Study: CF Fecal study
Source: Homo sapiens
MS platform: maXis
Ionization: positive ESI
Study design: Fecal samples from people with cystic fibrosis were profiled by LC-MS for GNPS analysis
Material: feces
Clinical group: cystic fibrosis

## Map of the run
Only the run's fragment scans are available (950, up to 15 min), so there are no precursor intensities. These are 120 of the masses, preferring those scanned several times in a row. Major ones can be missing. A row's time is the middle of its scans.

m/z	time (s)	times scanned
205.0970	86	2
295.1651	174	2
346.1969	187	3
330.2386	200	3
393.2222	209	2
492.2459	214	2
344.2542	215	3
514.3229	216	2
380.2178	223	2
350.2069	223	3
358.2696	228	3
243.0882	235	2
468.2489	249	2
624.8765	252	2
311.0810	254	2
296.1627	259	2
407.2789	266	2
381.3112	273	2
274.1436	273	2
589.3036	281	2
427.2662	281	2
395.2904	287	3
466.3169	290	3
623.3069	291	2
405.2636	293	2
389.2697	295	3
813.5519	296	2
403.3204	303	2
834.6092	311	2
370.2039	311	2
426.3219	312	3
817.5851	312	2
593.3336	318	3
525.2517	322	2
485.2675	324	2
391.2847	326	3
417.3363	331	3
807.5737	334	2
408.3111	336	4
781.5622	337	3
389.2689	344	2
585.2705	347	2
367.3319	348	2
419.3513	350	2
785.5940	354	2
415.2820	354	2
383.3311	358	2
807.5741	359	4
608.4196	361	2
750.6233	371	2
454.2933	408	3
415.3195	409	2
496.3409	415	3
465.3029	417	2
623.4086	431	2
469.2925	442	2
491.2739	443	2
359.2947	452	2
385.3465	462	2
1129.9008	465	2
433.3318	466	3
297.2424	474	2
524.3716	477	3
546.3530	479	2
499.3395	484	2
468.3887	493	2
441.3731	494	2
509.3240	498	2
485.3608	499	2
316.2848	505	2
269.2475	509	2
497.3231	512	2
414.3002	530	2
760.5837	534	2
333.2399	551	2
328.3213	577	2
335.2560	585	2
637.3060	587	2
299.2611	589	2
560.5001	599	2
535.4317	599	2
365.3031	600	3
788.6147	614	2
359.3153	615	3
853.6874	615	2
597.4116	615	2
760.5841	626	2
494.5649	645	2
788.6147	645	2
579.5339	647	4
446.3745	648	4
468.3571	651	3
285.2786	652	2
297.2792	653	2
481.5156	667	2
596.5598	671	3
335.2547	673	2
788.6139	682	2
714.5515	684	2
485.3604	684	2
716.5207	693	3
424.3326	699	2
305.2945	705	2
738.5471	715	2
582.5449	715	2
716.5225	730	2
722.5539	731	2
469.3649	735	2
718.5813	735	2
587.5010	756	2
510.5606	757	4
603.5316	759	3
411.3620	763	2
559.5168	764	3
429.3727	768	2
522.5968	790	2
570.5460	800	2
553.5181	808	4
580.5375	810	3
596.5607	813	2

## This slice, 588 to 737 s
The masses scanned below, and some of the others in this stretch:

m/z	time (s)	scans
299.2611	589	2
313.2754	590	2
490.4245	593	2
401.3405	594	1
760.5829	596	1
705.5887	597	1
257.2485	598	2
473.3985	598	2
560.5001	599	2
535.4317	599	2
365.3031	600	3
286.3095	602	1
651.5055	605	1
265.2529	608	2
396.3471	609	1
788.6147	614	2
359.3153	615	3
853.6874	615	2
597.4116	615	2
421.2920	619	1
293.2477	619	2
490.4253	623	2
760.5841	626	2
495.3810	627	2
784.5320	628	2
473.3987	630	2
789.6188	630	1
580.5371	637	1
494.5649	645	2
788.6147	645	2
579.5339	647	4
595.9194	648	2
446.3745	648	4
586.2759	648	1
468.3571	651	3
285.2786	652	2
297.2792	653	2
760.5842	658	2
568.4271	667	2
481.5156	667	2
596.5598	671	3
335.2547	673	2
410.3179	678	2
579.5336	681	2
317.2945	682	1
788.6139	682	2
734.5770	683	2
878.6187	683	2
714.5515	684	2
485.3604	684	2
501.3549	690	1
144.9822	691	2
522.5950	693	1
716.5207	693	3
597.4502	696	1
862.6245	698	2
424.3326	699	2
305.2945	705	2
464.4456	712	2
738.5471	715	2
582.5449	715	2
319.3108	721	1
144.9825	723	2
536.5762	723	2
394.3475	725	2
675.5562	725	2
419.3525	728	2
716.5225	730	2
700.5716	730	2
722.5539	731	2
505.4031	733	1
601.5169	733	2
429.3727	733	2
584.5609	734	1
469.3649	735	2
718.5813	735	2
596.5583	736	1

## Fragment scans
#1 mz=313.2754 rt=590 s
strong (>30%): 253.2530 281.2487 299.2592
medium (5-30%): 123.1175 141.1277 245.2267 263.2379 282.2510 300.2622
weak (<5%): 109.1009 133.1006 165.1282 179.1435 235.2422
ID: C19H37O3+; most likely C19H36O3 as [M+H]+. No structure assigned. Confidence 0.93. Class: Fatty Acyls.
Peak formulas, by exact mass: m/z 109.1009 C8H13+; m/z 123.1175 C9H15+; m/z 133.1006 C10H13+; m/z 141.1277 C9H17O+; m/z 165.1282 C11H17O+; m/z 235.2422 C17H31+ (loss of C2H6O3); m/z 245.2267 C18H29+; m/z 253.2530 C17H33O+ (loss of C2H4O2); m/z 263.2379 C18H31O+; m/z 299.2592 C18H35O3+ (loss of CH2)
Chance of each structure for C19H36O3 [M+H]+: Methyl 10-oxooctadecanoate, CCCCCCCCC(=O)CCCCCCCCC(=O)OC, p=44%; not listed, p=56%

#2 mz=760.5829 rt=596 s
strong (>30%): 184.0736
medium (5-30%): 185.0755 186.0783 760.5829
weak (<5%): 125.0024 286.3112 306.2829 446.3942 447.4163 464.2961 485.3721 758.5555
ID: Fragments are those of a phosphatidylcholine. Mass fits PC 34:1, C42H82NO8P, as [M+H]+.
Peak formulas, by exact mass: m/z 184.0736 C5H15NO4P+; m/z 760.5829 C42H83NO8P+ precursor

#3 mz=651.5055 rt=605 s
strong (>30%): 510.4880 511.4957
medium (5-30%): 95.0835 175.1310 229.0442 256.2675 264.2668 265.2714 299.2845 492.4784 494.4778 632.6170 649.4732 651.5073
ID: C34H72N2O7P+; most likely C34H71N2O7P as [M+H]+. No structure assigned. Confidence 0.89.
Peak formulas, by exact mass: m/z 492.4784 C32H62NO2+; m/z 510.4880 C32H64NO3+; m/z 651.5073 C34H72N2O7P+ precursor

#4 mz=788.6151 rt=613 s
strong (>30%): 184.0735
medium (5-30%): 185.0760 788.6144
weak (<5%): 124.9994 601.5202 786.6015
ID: Lipid: PC 36:1 (C44H86NO8P, [M+H]+).
Peak formulas, by exact mass: m/z 184.0735 C5H15NO4P+; m/z 788.6144 C44H87NO8P+ precursor

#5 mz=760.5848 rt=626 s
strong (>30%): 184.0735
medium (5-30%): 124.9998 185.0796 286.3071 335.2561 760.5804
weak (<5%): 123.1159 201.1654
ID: Lipid: PC 34:1 (C42H82NO8P, [M+H]+).
Peak formulas, by exact mass: m/z 124.9998 C2H6O4P+; m/z 184.0735 C5H15NO4P+; m/z 335.2561 C21H35O3+; m/z 760.5804 C42H83NO8P+ precursor

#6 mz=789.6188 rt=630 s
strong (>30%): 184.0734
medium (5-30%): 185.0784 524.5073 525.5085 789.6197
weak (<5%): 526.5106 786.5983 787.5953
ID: Probably PC 36:1, C44H86NO8P, as [M+H]+. What was isolated is the M+1 isotope of that ion. Confidence 0.81.

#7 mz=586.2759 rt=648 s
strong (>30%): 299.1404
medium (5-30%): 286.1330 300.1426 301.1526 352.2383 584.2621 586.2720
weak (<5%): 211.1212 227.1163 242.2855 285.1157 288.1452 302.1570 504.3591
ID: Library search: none. Candidate ion formulas, none certain: C30H40N3O9+, score 0.09.

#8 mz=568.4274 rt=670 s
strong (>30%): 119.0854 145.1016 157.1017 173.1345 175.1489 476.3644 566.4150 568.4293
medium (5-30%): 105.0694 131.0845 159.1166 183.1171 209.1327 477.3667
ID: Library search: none. No formula scored well. Small ions: 159.1166 C12H15+, 157.1017 C12H13+, 145.1016 C11H13+, 119.0854 C9H11+, 105.0694 C8H9+.

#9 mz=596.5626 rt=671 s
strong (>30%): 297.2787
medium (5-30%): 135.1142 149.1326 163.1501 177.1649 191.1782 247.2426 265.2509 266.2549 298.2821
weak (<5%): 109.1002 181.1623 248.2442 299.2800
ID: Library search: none. Candidate ion formulas, none certain: C37H74NO4+, score 0.31. Small ions: 149.1326 C11H17+.

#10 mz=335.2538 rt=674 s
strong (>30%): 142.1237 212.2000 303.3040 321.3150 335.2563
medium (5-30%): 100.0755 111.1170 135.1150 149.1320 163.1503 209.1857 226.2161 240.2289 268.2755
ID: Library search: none. No formula scored well. Small ions: 111.1170 C8H15+, 100.0755 C5H10NO+.

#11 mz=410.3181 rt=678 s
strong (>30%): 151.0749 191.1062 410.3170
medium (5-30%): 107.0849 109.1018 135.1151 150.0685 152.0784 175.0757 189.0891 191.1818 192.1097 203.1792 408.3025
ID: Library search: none. Candidate ion formulas, none certain: C24H45NO2P+, score 0.12. Small ions: 109.1018 C8H13+, 107.0849 C8H11+.

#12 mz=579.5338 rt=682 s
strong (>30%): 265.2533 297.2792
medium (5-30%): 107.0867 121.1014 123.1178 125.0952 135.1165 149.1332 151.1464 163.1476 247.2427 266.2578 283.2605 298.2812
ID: Tentative composition C37H71O4+. Confidence 0.61.
Peak formulas, by exact mass: m/z 121.1014 C9H13+; m/z 125.0952 C8H13O+; m/z 135.1165 C10H15+; m/z 149.1332 C11H17+; m/z 163.1476 C12H19+; m/z 247.2427 C18H31+; m/z 265.2533 C18H33O+; m/z 297.2792 C19H37O2+

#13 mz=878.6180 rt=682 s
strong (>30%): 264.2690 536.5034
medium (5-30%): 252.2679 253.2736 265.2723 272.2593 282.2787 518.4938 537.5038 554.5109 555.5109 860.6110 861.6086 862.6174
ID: Tentatively the lipid Hex2Cer 34:1;O3 (C46H87NO14, [M+H]+). Confidence 0.88.
Peak formulas, by exact mass: m/z 252.2679 C17H34N+; m/z 264.2690 C18H34N+; m/z 272.2593 C16H34NO2+; m/z 282.2787 C18H36NO+; m/z 518.4938 C34H64NO2+; m/z 536.5034 C34H66NO3+; m/z 860.6110 C46H86NO13+ (loss of H2O)

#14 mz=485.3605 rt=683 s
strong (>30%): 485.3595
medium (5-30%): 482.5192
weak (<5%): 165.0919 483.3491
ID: Tentative composition C29H50NaO4+. Another ion of the same compound would help confirm this.

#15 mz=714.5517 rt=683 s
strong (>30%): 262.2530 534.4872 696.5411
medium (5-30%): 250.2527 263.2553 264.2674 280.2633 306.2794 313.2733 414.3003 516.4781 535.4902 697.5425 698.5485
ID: Tentatively the lipid HexCer 34:2;O3 (C40H75NO9, [M+H]+). Confidence 0.59.
Peak formulas, by exact mass: m/z 250.2527 C17H32N+; m/z 262.2530 C18H32N+; m/z 264.2674 C18H34N+; m/z 280.2633 C18H34NO+; m/z 306.2794 C20H36NO+; m/z 313.2733 C19H37O3+; m/z 516.4781 C34H62NO2+; m/z 534.4872 C34H64NO3+; m/z 696.5411 C40H74NO8+ (loss of H2O)

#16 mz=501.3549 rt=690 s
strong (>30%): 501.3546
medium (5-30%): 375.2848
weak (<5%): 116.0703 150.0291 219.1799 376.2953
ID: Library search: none. No formula scored well. Small ions: 150.0291 C6H4N3O2+, 116.0703 C5H10NO2+.

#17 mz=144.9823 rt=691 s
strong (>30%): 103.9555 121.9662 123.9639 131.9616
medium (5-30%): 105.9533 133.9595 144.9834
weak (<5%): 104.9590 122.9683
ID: Likely inorganic or metal-containing ion. Confidence 0.80.

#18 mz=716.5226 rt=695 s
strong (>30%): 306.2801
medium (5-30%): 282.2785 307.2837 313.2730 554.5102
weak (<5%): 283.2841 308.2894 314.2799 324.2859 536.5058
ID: Tentatively LNAPE 16:0/N-18:2, CCCCCC=CCC=CCCCCCCCC(=O)NCCOP(=O)(O)OCC(O)COC(=O)CCCCCCCCCCCCCCC or a related isomer (C39H74NO8P, [M+H]+). Confidence 0.67.
Peak formulas, by exact mass: m/z 282.2785 C18H36NO+; m/z 306.2801 C20H36NO+; m/z 313.2730 C19H37O3+

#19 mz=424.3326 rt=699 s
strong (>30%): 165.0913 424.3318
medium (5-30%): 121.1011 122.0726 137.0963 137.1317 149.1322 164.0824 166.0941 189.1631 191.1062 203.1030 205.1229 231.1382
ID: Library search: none. No formula scored well. Small ions: 149.1322 C11H17+, 137.1317 C10H17+, 137.0963 C9H13O+, 121.1011 C9H13+.

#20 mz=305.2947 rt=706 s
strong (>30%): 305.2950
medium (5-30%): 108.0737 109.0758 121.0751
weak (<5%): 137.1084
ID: Tentative composition C20H37N2+. This scan alone may not settle the call. Confidence 0.86.
Peak formulas, by exact mass: m/z 109.0758 C6H9N2+; m/z 121.0751 C7H9N2+; m/z 305.2950 C20H37N2+ precursor
Chance of each structure for C20H36N2 [M+H]+: 4-N-tetradecylbenzene-1,4-diamine, CCCCCCCCCCCCCCNc1ccc(N)cc1, p=34%; not listed, p=66%

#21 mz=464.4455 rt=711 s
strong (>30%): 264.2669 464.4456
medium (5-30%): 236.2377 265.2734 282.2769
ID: Tentative composition C30H58NO2+. This scan alone may not settle the call.

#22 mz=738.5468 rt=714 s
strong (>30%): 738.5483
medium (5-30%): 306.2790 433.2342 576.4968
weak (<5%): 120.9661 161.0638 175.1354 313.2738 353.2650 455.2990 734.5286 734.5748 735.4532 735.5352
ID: Tentative composition C40H77NNaO9+. This scan alone may not settle the call.

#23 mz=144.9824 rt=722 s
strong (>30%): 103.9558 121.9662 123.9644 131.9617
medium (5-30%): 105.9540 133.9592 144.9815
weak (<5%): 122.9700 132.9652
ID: Likely inorganic or metal-containing ion. Confidence 0.80.

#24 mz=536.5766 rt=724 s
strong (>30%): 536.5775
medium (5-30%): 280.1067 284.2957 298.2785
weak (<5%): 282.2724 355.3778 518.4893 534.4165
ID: Tentative composition C36H74NO+.

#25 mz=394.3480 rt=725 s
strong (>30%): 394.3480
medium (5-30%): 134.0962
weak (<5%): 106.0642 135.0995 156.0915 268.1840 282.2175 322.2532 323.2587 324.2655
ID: [M+H]+ of C28H43N, probably DODPA, CC(C)(C)CC(C)(C)c1ccc(Nc2ccc(C(C)(C)CC(C)(C)C)cc2)cc1. Confidence 0.72. Class: Benzene and substituted derivatives. This scan alone may not settle the call.
Peak formulas, by exact mass: m/z 106.0642 C7H8N+; m/z 134.0962 C9H12N+; m/z 322.2532 C23H32N+ from *C(C)(C)c1ccc(Nc2ccc(C(C)(C)CC(C)(C)C)cc2)cc1; m/z 394.3480 C28H44N+ precursor
Chance of each structure for C28H43N [M+H]+: DODPA, CC(C)(C)CC(C)(C)c1ccc(Nc2ccc(C(C)(C)CC(C)(C)C)cc2)cc1, p=72%; CCC(C)CC(C)(C)c1ccc(Nc2ccc(C(C)(C)CC(C)(C)C)cc2)cc1, p=7%; not listed, p=21%

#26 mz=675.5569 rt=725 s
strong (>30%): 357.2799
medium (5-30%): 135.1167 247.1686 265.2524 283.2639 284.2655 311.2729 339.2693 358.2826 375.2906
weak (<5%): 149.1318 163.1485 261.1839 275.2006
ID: C42H75O6+; most likely C42H74O6 as [M+H]+. No structure assigned. Confidence 0.88. Class: Steroids and steroid derivatives.
Peak formulas, by exact mass: m/z 135.1167 C10H15+; m/z 149.1318 C11H17+; m/z 163.1485 C12H19+; m/z 247.1686 C16H23O2+; m/z 261.1839 C17H25O2+; m/z 265.2524 C18H33O+; m/z 275.2006 C18H27O2+; m/z 283.2639 C18H35O2+; m/z 311.2729 C23H35+; m/z 339.2693 C24H35O+; m/z 357.2799 C24H37O2+; m/z 375.2906 C24H39O3+
Chance of each structure for C42H74O6 [M+H]+: CCCCCCC(O)CCCCCCCCCCC(=O)OC1CCC2(C)C(CCC3C2CC(O)C2(C)C(C(C)CCC(=O)O)CCC32)C1 (in silico), p=8%; CCCCCCC(O)CCCCCCCCCCC(=O)OC1CCC2(C)C(C1)CC(O)C1C2CCC2(C)C(C(C)CCC(=O)O)CCC12 (in silico), p=6%; not listed, p=86%

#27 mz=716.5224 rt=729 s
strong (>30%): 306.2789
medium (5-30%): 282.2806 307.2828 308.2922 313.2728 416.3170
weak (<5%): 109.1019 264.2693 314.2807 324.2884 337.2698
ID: Tentative composition C44H71NNaO5+. Another ion of the same compound would help confirm this. Confidence 0.67.
Peak formulas, by exact mass: m/z 109.1019 C8H13+; m/z 306.2789 C20H36NO+; m/z 308.2922 C18H39NNaO+; m/z 313.2728 C19H37O3+; m/z 314.2807 C20H37NNa+; m/z 416.3170 C26H42NO3+

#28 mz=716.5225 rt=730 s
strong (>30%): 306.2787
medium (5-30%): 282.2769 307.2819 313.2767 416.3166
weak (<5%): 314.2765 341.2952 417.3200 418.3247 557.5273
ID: Tentative composition C44H71NNaO5+. Another ion of the same compound would help confirm this. Confidence 0.61.
Peak formulas, by exact mass: m/z 306.2787 C20H36NO+; m/z 416.3166 C26H42NO3+

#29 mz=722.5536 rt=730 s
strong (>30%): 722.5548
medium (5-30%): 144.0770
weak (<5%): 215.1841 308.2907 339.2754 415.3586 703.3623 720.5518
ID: Tentative composition C40H77NNaO8+. This scan alone may not settle the call.

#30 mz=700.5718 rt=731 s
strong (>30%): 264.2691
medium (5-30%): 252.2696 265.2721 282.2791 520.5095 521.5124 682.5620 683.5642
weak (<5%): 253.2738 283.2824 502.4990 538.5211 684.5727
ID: Fragments are those of a hexosylceramide. Mass fits HexCer 18:1;O2/16:0, C40H77NO8, as [M+H]+.
Peak formulas, by exact mass: m/z 252.2696 C17H34N+; m/z 264.2691 C18H34N+; m/z 282.2791 C18H36NO+; m/z 520.5095 C34H66NO2+; m/z 682.5620 C40H76NO7+ (loss of H2O)

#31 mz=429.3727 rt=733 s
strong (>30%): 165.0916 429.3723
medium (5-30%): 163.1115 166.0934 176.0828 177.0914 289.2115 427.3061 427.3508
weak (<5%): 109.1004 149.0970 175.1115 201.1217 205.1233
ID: Composition C29H49O2+; not identified further. This scan alone may not settle the call. Confidence 0.94.
Peak formulas, by exact mass: m/z 109.1004 C8H13+; m/z 163.1115 C11H15O+; m/z 165.0916 C10H13O2+; m/z 175.1115 C12H15O+; m/z 176.0828 C11H12O2+•; m/z 177.0914 C11H13O2+; m/z 429.3723 C29H49O2+ precursor

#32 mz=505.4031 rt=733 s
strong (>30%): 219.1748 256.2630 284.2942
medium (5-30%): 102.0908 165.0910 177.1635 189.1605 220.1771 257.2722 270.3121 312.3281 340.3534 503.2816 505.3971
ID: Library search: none. Candidate ion formulas, none certain: C27H57N2O4S+, score 0.15.

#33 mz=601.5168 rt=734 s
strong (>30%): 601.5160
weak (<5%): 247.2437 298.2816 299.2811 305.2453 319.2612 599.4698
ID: Tentative composition C37H70NaO4+. Another ion of the same compound would help confirm this.

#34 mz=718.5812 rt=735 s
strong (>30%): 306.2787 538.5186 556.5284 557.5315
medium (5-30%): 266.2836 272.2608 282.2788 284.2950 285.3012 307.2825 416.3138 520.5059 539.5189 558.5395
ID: Tentatively the lipid HexCer 34:0;O3 (C40H79NO9, [M+H]+). Confidence 0.62.
Peak formulas, by exact mass: m/z 266.2836 C18H36N+; m/z 282.2788 C18H36NO+; m/z 284.2950 C18H38NO+; m/z 306.2787 C20H36NO+; m/z 520.5059 C34H66NO2+; m/z 538.5186 C34H68NO3+; m/z 539.5189 C38H67O+; m/z 556.5284 C34H70NO4+

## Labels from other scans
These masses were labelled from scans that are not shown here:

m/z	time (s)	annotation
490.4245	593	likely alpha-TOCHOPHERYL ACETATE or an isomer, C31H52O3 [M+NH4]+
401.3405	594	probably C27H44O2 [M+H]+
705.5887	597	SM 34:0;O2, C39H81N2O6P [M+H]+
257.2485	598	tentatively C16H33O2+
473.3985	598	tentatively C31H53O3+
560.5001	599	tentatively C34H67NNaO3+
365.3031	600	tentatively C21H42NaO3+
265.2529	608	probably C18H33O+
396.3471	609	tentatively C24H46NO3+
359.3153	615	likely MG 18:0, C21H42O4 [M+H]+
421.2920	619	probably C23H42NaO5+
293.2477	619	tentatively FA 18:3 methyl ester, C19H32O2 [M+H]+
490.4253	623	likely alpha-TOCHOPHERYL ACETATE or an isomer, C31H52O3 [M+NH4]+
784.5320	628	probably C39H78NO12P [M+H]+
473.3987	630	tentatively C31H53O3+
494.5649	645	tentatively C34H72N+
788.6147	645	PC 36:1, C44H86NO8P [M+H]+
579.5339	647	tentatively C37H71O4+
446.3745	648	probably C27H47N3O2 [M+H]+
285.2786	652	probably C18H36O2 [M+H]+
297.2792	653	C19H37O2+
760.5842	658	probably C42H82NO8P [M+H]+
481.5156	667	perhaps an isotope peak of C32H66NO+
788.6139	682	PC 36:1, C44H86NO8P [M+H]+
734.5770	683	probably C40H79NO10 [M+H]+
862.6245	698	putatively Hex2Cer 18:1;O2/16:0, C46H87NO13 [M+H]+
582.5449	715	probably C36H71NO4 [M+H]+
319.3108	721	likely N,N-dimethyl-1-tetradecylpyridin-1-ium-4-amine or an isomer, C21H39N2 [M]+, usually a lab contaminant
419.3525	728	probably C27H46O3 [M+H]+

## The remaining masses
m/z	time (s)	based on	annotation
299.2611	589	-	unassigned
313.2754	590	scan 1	probably C19H36O3 [M+H]+
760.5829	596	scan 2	PC 34:1, C42H82NO8P [M+H]+
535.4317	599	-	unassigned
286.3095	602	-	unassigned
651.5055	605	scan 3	probably C34H71N2O7P [M+H]+
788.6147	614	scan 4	PC 36:1, C44H86NO8P [M+H]+
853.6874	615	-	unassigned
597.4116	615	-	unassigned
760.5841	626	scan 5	PC 34:1, C42H82NO8P [M+H]+
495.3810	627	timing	probably [M+Na]+ of the molecule that gives 490.4253 (likely alpha-TOCHOPHERYL ACETATE or an isomer)
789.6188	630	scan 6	perhaps an isotope peak of C44H87NO8P+
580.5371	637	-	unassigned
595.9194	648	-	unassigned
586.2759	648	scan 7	unassigned
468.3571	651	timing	probably [M+Na]+ of the molecule that gives 446.3745 (C27H47N3O2)
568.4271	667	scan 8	unassigned
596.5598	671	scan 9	unassigned
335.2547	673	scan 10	unassigned
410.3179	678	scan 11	unassigned
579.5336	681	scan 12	tentatively C37H71O4+
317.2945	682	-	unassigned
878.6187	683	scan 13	tentatively Hex2Cer 34:1;O3, C46H87NO14 [M+H]+
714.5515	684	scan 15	tentatively HexCer 34:2;O3, C40H75NO9 [M+H]+
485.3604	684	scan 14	tentatively C29H50NaO4+
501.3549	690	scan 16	unassigned
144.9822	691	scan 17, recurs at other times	probably an inorganic or metal-containing ion (perhaps background, or a peak's tail)
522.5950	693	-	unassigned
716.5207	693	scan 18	tentatively LNAPE 16:0/N-18:2 or an isomer, C39H74NO8P [M+H]+
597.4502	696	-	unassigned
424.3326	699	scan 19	unassigned
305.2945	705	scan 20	tentatively C20H37N2+
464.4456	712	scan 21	tentatively C30H58NO2+
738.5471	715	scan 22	tentatively C40H77NNaO9+
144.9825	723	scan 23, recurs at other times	probably an inorganic or metal-containing ion (perhaps background, or a peak's tail)
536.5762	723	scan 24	tentatively C36H74NO+
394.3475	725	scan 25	likely DODPA, C28H43N [M+H]+, usually a lab contaminant
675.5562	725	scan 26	probably C42H74O6 [M+H]+
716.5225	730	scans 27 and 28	tentatively C44H71NNaO5+
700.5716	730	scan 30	HexCer 18:1;O2/16:0, C40H77NO8 [M+H]+
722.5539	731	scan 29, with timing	probably [M+Na]+ of the molecule that gives 700.5716 (HexCer 18:1;O2/16:0)
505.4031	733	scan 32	unassigned
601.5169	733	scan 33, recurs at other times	tentatively C37H70NaO4+ (perhaps background, or a peak's tail)
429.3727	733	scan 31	probably C29H49O2+
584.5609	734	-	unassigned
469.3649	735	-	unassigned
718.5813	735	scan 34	tentatively HexCer 34:0;O3, C40H79NO9 [M+H]+
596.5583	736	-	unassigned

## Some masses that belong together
- At 623 s, 2 masses probably come from one molecule, likely alpha-TOCHOPHERYL ACETATE or an isomer (C31H52O3): 490.4253 [M+NH4]+ and 495.3810 [M+Na]+.
- At 648 s, 2 masses probably come from one molecule, C27H47N3O2: 446.3745 [M+H]+ and 468.3571 [M+Na]+.
- At 730 s, 2 masses probably come from one molecule, HexCer 18:1;O2/16:0 (C40H77NO8): 700.5716 [M+H]+ and 722.5539 [M+Na]+.